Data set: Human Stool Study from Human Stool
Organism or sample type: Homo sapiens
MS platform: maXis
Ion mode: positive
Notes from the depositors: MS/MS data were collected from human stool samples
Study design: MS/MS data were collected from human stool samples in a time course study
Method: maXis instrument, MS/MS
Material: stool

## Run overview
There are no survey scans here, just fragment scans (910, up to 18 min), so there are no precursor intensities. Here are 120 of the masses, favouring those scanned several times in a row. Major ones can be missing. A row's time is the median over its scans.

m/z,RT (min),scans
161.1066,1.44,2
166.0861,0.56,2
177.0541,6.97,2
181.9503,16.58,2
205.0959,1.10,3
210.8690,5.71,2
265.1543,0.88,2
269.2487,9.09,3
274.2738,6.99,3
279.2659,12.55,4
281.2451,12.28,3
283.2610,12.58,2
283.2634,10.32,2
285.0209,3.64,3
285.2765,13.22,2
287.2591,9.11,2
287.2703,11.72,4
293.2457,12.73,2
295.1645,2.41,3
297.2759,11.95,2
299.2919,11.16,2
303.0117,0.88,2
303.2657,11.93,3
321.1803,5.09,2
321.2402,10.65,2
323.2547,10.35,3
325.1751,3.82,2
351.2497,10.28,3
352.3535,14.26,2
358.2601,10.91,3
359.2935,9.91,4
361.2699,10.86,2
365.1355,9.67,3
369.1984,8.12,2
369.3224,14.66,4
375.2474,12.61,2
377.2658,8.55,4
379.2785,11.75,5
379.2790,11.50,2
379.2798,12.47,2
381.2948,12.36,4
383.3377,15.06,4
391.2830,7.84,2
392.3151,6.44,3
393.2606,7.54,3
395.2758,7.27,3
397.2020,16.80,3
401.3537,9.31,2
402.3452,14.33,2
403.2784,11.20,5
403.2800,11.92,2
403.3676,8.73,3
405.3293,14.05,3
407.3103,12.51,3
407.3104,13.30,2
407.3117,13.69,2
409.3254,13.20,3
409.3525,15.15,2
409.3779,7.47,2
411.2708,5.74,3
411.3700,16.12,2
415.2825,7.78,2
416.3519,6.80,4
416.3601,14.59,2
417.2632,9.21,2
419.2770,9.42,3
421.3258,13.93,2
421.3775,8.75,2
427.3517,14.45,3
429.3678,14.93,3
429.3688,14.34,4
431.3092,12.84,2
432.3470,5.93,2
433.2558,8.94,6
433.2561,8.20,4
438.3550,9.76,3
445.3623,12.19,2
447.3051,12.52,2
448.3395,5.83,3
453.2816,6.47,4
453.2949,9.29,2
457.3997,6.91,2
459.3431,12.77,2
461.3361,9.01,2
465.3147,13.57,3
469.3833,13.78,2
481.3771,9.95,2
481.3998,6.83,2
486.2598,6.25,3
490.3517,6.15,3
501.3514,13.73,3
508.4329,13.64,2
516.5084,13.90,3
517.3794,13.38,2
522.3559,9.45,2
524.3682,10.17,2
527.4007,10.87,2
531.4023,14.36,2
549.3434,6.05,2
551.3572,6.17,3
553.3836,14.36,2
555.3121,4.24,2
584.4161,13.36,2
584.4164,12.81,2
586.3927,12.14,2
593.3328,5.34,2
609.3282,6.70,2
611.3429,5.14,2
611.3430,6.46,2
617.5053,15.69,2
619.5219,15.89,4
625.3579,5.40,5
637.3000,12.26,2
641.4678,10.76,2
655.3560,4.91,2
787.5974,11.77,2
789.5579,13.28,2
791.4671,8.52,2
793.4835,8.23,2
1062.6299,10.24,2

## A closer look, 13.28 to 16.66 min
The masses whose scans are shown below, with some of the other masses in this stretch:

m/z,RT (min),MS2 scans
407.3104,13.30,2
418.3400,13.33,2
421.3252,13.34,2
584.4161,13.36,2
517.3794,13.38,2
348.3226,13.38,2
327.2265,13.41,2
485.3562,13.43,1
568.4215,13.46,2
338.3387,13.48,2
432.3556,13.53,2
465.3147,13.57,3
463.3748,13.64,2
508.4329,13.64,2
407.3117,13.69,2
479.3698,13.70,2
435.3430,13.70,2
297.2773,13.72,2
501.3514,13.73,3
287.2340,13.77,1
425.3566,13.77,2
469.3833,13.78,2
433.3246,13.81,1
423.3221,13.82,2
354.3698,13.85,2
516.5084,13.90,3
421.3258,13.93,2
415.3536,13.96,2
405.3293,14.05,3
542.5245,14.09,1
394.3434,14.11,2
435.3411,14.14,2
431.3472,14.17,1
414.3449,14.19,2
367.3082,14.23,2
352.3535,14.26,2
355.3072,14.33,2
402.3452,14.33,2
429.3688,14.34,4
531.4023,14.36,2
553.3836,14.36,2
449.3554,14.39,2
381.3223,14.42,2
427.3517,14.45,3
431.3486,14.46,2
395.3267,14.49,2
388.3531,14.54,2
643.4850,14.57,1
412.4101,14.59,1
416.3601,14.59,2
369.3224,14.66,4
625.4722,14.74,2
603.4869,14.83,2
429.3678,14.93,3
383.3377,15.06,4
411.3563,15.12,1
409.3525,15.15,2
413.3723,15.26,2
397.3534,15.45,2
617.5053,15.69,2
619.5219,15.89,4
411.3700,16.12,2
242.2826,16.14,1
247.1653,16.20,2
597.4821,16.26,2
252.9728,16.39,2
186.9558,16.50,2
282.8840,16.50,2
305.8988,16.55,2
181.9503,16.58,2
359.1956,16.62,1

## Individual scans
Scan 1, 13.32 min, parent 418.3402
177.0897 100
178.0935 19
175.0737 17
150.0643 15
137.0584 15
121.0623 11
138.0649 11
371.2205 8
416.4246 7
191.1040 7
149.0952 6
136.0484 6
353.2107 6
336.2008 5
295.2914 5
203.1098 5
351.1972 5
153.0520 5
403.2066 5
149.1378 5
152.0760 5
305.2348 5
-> Formula candidates: C25H44N3O2+, score 0.13.

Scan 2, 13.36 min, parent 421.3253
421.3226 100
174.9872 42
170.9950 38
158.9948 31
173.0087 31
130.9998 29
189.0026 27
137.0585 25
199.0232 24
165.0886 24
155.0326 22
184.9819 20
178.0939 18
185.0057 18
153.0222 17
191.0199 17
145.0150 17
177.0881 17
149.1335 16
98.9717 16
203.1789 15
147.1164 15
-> Fragments with one fitting formula: 149.1335 C11H17+.

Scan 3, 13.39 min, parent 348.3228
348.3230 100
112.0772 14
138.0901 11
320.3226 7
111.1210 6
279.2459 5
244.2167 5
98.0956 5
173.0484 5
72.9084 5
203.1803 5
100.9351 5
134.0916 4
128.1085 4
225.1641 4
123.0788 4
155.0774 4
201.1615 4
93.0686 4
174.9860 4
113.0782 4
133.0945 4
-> Best ion formula, uncertain: C23H42NO+. This scan alone may not settle the call.

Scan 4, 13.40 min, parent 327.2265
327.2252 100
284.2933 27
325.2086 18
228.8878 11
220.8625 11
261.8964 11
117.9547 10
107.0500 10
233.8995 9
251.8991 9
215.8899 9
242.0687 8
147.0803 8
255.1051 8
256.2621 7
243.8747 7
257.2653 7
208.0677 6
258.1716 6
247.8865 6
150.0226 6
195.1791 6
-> Not annotated.

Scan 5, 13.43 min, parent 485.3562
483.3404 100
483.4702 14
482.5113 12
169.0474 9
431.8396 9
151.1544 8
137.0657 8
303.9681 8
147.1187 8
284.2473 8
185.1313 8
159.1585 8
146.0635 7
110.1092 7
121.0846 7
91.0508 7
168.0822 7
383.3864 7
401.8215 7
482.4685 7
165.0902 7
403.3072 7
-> Fragments with one fitting formula: 159.1585 C7H19N4+, 121.0846 C5H13O3+.

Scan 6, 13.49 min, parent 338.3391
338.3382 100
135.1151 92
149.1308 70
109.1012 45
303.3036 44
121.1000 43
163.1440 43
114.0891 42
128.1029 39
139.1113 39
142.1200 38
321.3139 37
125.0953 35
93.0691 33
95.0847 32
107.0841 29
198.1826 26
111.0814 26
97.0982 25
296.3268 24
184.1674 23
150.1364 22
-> C22H44NO+; most likely C22H43NO as [M+H]+. No structure assigned. Class: Fatty Acyls.
Peak assignments: 93.0691 C7H9+ | 95.0847 C7H11+ | 107.0841 C8H11+ | 109.1012 C8H13+ | 111.0814 C7H11O+ | 114.0891 C6H12NO+ | 121.1000 C9H13+ | 125.0953 C8H13O+ | 135.1151 C10H15+ | 139.1113 C9H15O+ | 149.1308 C11H17+ | 184.1674 C11H22NO+ | 198.1826 C12H24NO+ | 296.3268 C20H42N+ | 303.3036 C22H39+ | 321.3139 C22H41O+ | 338.3382 C22H44NO+ precursor

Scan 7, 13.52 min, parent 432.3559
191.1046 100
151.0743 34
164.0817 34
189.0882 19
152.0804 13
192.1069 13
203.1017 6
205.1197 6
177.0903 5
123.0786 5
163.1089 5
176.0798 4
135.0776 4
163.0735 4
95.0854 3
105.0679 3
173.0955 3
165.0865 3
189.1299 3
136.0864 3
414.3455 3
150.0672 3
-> Formula candidates: C26H46N3O2+, score 0.64. Top candidate: [M+H]+ of C26H45N3O2. If C26H46N3O2+: fragment formulas: 191.1046 C12H15O2+, 177.0903 C11H13O2+, 176.0798 C9H10N3O+, 164.0817 C8H10N3O+, 151.0743 C9H11O2+.

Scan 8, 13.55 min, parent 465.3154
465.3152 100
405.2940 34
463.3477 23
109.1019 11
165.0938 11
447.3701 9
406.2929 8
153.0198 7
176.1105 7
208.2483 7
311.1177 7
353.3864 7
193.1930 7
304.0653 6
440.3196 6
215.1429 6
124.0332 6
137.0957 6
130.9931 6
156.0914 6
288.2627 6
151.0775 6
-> Precursor loses C2H4O2 to 405.2940. Fragments with one fitting formula: 109.1019 C8H13+.

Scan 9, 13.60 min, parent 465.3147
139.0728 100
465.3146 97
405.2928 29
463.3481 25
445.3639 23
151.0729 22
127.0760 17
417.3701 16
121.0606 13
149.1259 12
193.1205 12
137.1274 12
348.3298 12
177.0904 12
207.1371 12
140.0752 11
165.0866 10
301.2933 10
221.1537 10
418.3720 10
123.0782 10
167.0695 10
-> Precursor loses C2H4O2 to 405.2928. Fragments with one fitting formula: 149.1259 C6H17N2O2+.

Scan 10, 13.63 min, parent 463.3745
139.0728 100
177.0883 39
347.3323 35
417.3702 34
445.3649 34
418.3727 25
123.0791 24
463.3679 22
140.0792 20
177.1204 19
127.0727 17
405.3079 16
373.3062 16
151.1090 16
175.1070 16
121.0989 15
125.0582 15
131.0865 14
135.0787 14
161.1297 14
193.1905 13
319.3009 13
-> Precursor loses H2O to 445.3649, CH2O2 to 417.3702. Formula candidates: C27H52NaO4+, score 0.16.

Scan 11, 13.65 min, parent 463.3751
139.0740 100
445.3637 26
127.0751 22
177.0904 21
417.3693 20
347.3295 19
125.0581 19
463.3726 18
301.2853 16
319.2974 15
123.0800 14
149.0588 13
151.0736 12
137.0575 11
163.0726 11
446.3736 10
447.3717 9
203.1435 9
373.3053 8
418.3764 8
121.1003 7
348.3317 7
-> Level 4: C29H51O4+.
Peak assignments: 121.1003 C9H13+ | 123.0800 C8H11O+ | 125.0581 C7H9O2+ | 127.0751 C7H11O2+ | 137.0575 C8H9O2+ | 139.0740 C8H11O2+ | 149.0588 C9H9O2+ | 151.0736 C9H11O2+ | 177.0904 C11H13O2+ | 203.1435 C14H19O+ | 301.2853 C22H37+ | 319.2974 C22H39O+ | 347.3295 C24H43O+ | 373.3053 C25H41O2+ | 417.3693 C28H49O2+ | 445.3637 C29H49O3+ | 463.3726 C29H51O4+ precursor

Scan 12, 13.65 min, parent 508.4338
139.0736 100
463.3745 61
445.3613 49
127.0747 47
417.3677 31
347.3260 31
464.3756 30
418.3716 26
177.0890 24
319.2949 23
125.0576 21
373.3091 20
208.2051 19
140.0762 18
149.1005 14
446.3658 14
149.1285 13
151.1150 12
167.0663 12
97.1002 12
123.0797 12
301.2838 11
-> Precursor loses C2H7N to 463.3745, C3H9NO2 to 417.3677. Fragments with one fitting formula: 97.1002 C7H13+.

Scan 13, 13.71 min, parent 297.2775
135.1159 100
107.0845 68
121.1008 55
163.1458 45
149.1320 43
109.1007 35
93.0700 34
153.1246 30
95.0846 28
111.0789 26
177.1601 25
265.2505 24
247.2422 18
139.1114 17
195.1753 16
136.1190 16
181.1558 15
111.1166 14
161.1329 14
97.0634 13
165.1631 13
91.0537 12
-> Tentatively the lipid FA 18:1 methyl ester (C19H36O2, [M+H]+).
Peak assignments: 91.0537 C7H7+ | 93.0700 C7H9+ | 95.0846 C7H11+ | 97.0634 C6H9O+ | 107.0845 C8H11+ | 109.1007 C8H13+ | 111.0789 C7H11O+ | 111.1166 C8H15+ | 121.1008 C9H13+ | 135.1159 C10H15+ | 139.1114 C9H15O+ | 149.1320 C11H17+ | 161.1329 C12H17+ | 163.1458 C12H19+ | 165.1631 C12H21+ | 181.1558 C12H21O+ | 195.1753 C13H23O+ | 247.2422 C18H31+ | 265.2505 C18H33O+

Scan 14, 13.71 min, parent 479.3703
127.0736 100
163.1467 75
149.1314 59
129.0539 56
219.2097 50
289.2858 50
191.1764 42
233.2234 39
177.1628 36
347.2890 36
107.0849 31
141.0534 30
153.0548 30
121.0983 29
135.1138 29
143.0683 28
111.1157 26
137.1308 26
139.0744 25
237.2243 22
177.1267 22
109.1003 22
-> Formula candidates: C29H51O5+, score 0.67. Top candidate: [M+H]+ of C29H50O5. If C29H51O5+: assigned product ions: 347.2890 C23H39O2+, 289.2858 C21H37+, 233.2234 C17H29+, 219.2097 C16H27+, 191.1764 C14H23+, 177.1628 C13H21+, 177.1267 C12H17O+, 163.1467 C12H19+, 153.0548 C8H9O3+, 149.1314 C11H17+, 143.0683 C7H11O3+, 141.0534 C7H9O3+, 139.0744 C8H11O2+, 137.1308 C10H17+, 129.0539 C6H9O3+, 127.0736 C7H11O2+, 111.1157 C8H15+, 109.1003 C8H13+, 107.0849 C8H11+.

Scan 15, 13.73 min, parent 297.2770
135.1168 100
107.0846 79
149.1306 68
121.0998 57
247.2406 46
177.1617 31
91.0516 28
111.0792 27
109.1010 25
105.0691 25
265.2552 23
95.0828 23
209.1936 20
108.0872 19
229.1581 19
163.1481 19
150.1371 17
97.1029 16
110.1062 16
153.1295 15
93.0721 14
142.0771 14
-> Tentatively the lipid FA 18:1 methyl ester (C19H36O2, [M+H]+).
Peak assignments: 105.0691 C8H9+ | 107.0846 C8H11+ | 109.1010 C8H13+ | 111.0792 C7H11O+ | 121.0998 C9H13+ | 135.1168 C10H15+ | 149.1306 C11H17+ | 163.1481 C12H19+ | 247.2406 C18H31+

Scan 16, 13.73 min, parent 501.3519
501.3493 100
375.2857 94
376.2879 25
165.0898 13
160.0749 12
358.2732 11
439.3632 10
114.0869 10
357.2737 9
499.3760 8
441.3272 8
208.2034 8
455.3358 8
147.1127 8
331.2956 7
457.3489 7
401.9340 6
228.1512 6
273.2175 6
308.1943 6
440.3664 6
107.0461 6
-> Formula candidates: C26H49N2O7+, score 0.12.

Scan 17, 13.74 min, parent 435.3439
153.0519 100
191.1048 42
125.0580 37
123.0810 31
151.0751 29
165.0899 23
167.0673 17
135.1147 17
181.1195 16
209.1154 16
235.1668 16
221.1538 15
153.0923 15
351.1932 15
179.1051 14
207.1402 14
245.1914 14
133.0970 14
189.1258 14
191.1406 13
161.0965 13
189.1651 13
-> Unassigned.

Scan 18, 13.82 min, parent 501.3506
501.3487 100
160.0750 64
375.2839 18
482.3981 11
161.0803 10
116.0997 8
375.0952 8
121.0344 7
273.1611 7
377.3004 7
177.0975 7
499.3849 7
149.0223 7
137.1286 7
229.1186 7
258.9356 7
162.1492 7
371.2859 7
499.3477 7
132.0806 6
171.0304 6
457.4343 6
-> Fragments with one fitting formula: 162.1492 C8H20NO2+. Formula candidates: C26H49N2O7+, score 0.09.

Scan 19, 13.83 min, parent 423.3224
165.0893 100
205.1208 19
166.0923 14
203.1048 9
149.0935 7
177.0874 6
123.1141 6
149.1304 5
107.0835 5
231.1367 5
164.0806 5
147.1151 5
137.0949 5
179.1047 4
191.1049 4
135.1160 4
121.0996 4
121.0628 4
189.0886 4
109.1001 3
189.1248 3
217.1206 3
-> Best ion formula, uncertain: C29H43O2+. Class: Prenol lipids.
Peak assignments: 107.0835 C8H11+ | 121.0996 C9H13+ | 135.1160 C10H15+ | 137.0949 C9H13O+ | 147.1151 C11H15+ | 149.0935 C10H13O+ | 149.1304 C11H17+ | 165.0893 C10H13O2+ | 179.1047 C11H15O2+ | 191.1049 C12H15O2+ | 203.1048 C13H15O2+ | 205.1208 C13H17O2+ | 231.1367 C15H19O2+
Structure candidates, most likely first: 7% Vatiquinone, CC(C)=CCCC(C)=CCCC(C)=CCCC(C)(O)CCC1=C(C)C(=O)C(C)=C(C)C1=O as [M+H-H2O]+ | 6% CC(C=CC1C(C)CCCC1(C)C)=CC=CC1(C)CCc2c(C)c(O)c(C)c(C)c2O1 as [M+H]+ | 4% CC(C)=CCCC(C)=CCCC(C)=CC=CC1(C)CCc2c(C)c(O)c(C)c(C)c2O1 as [M+H]+ (in silico) | 83% other

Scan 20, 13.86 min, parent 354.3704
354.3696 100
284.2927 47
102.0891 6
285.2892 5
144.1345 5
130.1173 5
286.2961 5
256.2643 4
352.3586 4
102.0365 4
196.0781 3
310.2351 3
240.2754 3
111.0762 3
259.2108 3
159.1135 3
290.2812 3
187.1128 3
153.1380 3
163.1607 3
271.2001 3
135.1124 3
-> C23H48NO+; most likely C23H47NO as [M+H]+. No structure assigned. Class: Fatty Acyls.
Peak assignments: 102.0891 C5H12NO+ | 256.2643 C16H34NO+ | 284.2927 C18H38NO+ | 354.3696 C23H48NO+ precursor
Structure candidates for C23H47NO [M+H]+, most likely first: 8% amylamine-C18:0, CCCCCCCCCCCCCCCCCC(=O)NCCCCC | 4% N-(3-methylbutyl)octadecanamide, CCCCCCCCCCCCCCCCCC(=O)NCCC(C)C | 88% other

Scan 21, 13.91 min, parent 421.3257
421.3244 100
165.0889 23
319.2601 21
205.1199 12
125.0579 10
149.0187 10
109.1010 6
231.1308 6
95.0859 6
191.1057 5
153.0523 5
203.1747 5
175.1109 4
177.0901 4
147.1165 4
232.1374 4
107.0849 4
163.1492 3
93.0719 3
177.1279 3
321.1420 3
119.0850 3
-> Fragments with one fitting formula: 163.1492 C12H19+, 95.0859 C7H11+. Formula candidates: C21H45N2O6+, score 0.17.

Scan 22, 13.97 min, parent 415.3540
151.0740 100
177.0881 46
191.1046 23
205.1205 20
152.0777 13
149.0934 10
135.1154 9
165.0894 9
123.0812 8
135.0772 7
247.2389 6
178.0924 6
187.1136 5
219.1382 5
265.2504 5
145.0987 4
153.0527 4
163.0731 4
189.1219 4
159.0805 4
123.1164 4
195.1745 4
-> Composition C28H47O2+; not identified further.
Peak assignments: 123.0812 C8H11O+ | 123.1164 C9H15+ | 135.1154 C10H15+ | 145.0987 C11H13+ | 151.0740 C9H11O2+ | 159.0805 C11H11O+ | 163.0731 C10H11O2+ | 165.0894 C10H13O2+ | 177.0881 C11H13O2+ | 191.1046 C12H15O2+ | 195.1745 C13H23O+ | 205.1205 C13H17O2+ | 219.1382 C14H19O2+ | 247.2389 C18H31+ | 265.2504 C18H33O+
Structure candidates for C28H46O2 [M+H]+, most likely first: 15% CC(C)=CCCC(C)CCCC(C)CCCC1(C)CCc2cc(O)c(C)c(C)c2O1 | 7% CC(C)=CCCC(C)CCCC(C)CCCC1(C)CCc2c(C)c(O)cc(C)c2O1 | 78% other

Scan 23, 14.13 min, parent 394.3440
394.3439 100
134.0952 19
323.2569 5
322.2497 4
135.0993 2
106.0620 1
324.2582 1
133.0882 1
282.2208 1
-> Likely DODPA, CC(C)(C)CC(C)(C)c1ccc(Nc2ccc(C(C)(C)CC(C)(C)C)cc2)cc1 (C28H43N, [M+H]+). Class: Benzene and substituted derivatives.
Peak assignments: 134.0952 C9H12N+ | 322.2497 C23H32N+ (*C(C)(C)c1ccc(Nc2ccc(C(C)(C)CC(C)(C)C)cc2)cc1) | 394.3439 C28H44N+ precursor
Structure candidates for C28H43N [M+H]+, most likely first: 71% DODPA, CC(C)(C)CC(C)(C)c1ccc(Nc2ccc(C(C)(C)CC(C)(C)C)cc2)cc1 | 12% CCCCCC(C)(C)c1ccc(Nc2ccc(C(C)(C)CCCCC)cc2)cc1 | 4% CCC(C)(C)C(C)(C)c1ccc(Nc2ccc(C(C)(C)C(C)(C)CC)cc2)cc1 | 13% other

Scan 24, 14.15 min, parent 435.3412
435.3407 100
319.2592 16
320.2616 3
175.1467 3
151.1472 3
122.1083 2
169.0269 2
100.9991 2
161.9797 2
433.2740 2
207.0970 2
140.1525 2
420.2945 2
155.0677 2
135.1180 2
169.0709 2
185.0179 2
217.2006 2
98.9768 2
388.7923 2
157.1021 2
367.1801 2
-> Fragments with one fitting formula: 135.1180 C10H15+. Formula candidates: C22H47N2O6+, score 0.10.

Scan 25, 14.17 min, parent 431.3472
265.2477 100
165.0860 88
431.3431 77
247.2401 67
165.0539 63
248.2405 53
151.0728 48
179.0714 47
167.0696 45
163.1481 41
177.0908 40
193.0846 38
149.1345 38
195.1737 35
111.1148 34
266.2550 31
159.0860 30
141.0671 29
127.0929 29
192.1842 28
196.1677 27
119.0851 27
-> Fragments with one fitting formula: 163.1481 C12H19+, 111.1148 C8H15+.

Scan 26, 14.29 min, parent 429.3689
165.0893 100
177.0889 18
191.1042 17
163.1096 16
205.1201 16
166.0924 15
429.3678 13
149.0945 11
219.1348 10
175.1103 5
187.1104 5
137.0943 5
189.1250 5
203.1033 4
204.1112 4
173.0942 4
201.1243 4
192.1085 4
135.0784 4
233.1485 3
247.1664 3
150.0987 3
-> Composition C29H49O2+; not identified further.
Peak assignments: 137.0943 C9H13O+ | 149.0945 C10H13O+ | 163.1096 C11H15O+ | 165.0893 C10H13O2+ | 173.0942 C12H13O+ | 175.1103 C12H15O+ | 177.0889 C11H13O2+ | 187.1104 C13H15O+ | 189.1250 C13H17O+ | 191.1042 C12H15O2+ | 203.1033 C13H15O2+ | 205.1201 C13H17O2+ | 219.1348 C14H19O2+ | 429.3678 C29H49O2+ precursor
Structure candidates for C29H48O2 [M+H]+, most likely first: 26% Cc1c(C)c2c(c(C)c1O)CCC(C)(C=CCC(C)CCCC(C)CCCC(C)C)O2 | 74% other

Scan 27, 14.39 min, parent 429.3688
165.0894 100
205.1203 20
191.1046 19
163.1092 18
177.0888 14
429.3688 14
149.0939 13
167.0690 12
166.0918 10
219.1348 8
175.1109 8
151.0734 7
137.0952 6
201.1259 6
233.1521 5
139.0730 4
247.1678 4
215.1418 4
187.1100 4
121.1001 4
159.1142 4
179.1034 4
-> Composition C29H49O2+; not identified further. Class: Prenol lipids.
Peak assignments: 137.0952 C9H13O+ | 139.0730 C8H11O2+ | 149.0939 C10H13O+ | 151.0734 C9H11O2+ | 163.1092 C11H15O+ | 165.0894 C10H13O2+ | 175.1109 C12H15O+ | 177.0888 C11H13O2+ | 191.1046 C12H15O2+ | 201.1259 C14H17O+ | 205.1203 C13H17O2+ | 215.1418 C15H19O+ | 219.1348 C14H19O2+ | 233.1521 C15H21O2+ | 247.1678 C16H23O2+ | 429.3688 C29H49O2+ precursor
Structure candidates for C29H48O2 [M+H]+, most likely first: 26% Cc1c(C)c2c(c(C)c1O)CCC(C)(C=CCC(C)CCCC(C)CCCC(C)C)O2 | 74% other

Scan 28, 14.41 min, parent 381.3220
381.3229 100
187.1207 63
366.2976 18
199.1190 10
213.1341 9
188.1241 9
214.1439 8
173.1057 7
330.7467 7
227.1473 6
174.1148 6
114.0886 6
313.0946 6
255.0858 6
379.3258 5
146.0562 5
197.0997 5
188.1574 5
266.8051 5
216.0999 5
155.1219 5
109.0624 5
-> Formula candidates: C21H41N4O2+, score 0.11.

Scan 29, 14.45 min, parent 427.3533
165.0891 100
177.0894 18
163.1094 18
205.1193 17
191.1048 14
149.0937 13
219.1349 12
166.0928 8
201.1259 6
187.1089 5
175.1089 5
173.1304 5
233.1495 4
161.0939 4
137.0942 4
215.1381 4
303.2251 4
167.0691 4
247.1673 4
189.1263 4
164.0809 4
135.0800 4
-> Composition C29H47O2+; not identified further. Class: Prenol lipids.
Peak assignments: 137.0942 C9H13O+ | 149.0937 C10H13O+ | 161.0939 C11H13O+ | 163.1094 C11H15O+ | 165.0891 C10H13O2+ | 173.1304 C13H17+ | 175.1089 C12H15O+ | 177.0894 C11H13O2+ | 187.1089 C13H15O+ | 191.1048 C12H15O2+ | 201.1259 C14H17O+ | 205.1193 C13H17O2+ | 219.1349 C14H19O2+ | 247.1673 C16H23O2+
Structure candidates for C29H46O2 [M+H]+, most likely first: 29% CC(C)=CCCC(C)=CCCC(C)CCCC1(C)CCc2c(C)c(O)c(C)c(C)c2O1 | 71% other

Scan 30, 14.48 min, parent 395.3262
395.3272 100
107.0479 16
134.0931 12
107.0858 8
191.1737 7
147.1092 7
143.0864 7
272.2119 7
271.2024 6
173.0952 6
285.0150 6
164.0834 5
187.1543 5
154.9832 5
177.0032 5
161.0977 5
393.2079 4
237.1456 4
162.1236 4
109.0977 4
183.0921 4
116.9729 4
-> Fragments with one fitting formula: 107.0858 C8H11+. Formula candidates: C23H43N2O3+, score 0.37.

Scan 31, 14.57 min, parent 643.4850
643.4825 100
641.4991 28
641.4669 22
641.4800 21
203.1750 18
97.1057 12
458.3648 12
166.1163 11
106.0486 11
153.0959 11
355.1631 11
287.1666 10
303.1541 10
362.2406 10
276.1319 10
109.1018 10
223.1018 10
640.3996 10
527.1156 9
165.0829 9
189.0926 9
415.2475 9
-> Fragments with one fitting formula: 109.1018 C8H13+, 106.0486 C3H8NO3+.

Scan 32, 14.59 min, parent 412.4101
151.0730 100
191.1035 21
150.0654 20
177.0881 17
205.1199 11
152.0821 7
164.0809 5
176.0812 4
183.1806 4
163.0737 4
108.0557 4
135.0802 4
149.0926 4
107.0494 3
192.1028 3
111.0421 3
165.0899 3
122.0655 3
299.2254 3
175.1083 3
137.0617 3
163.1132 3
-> Formula candidates: C26H54NO2+, score 0.32.

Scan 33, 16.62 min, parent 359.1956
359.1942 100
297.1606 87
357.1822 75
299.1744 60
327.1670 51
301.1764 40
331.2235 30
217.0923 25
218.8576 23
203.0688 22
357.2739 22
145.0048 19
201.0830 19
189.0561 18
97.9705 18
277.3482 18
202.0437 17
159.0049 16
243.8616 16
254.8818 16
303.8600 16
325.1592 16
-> Precursor loses CH4O to 327.1670, C2H4O2 to 299.1744.

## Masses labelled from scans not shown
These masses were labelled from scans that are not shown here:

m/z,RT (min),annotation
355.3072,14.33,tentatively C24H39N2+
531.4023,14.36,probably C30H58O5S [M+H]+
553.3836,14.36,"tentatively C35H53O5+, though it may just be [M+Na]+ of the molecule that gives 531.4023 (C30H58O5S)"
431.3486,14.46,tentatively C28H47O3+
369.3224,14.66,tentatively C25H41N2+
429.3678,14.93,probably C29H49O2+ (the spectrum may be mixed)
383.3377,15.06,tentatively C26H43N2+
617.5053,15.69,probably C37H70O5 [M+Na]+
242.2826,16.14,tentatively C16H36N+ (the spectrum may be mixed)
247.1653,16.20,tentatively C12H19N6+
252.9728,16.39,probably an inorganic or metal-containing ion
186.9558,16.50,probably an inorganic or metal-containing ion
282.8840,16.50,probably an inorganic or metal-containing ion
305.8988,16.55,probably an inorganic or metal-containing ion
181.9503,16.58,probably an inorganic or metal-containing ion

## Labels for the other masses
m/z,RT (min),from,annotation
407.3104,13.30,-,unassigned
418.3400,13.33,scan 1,unassigned
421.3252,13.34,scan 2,unassigned
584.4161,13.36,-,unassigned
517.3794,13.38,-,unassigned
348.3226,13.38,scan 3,tentatively C23H42NO+
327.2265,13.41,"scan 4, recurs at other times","unassigned (perhaps background, or a peak's tail)"
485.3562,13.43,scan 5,unassigned
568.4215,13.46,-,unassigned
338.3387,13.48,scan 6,probably C22H43NO [M+H]+
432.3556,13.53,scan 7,unassigned
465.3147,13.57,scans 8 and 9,unassigned
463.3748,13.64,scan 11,C29H51O4+
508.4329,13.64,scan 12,unassigned
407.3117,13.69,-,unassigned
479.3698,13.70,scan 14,unassigned
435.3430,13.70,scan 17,unassigned
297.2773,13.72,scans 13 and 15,"tentatively FA 18:1 methyl ester, C19H36O2 [M+H]+"
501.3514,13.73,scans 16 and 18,unassigned
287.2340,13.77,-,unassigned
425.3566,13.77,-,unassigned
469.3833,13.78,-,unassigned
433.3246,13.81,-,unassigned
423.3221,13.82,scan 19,tentatively C29H43O2+
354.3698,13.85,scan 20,probably C23H47NO [M+H]+
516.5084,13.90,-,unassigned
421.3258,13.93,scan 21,unassigned
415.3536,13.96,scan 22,C28H47O2+
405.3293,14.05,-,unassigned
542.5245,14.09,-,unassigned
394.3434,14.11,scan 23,"likely DODPA, C28H43N [M+H]+, usually a lab contaminant"
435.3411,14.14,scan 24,unassigned
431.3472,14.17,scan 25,unassigned
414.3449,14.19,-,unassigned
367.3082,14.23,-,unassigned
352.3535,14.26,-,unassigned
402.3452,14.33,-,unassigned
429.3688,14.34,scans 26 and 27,C29H49O2+
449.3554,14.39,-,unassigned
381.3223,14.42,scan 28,unassigned
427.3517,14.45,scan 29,C29H47O2+
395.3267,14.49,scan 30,unassigned
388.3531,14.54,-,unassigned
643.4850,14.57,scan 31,unassigned
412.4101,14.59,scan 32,unassigned
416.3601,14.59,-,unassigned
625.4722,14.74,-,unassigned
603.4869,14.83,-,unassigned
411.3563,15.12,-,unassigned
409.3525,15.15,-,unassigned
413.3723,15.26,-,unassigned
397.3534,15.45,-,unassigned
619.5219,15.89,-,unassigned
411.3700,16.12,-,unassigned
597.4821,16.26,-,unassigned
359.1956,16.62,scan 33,unassigned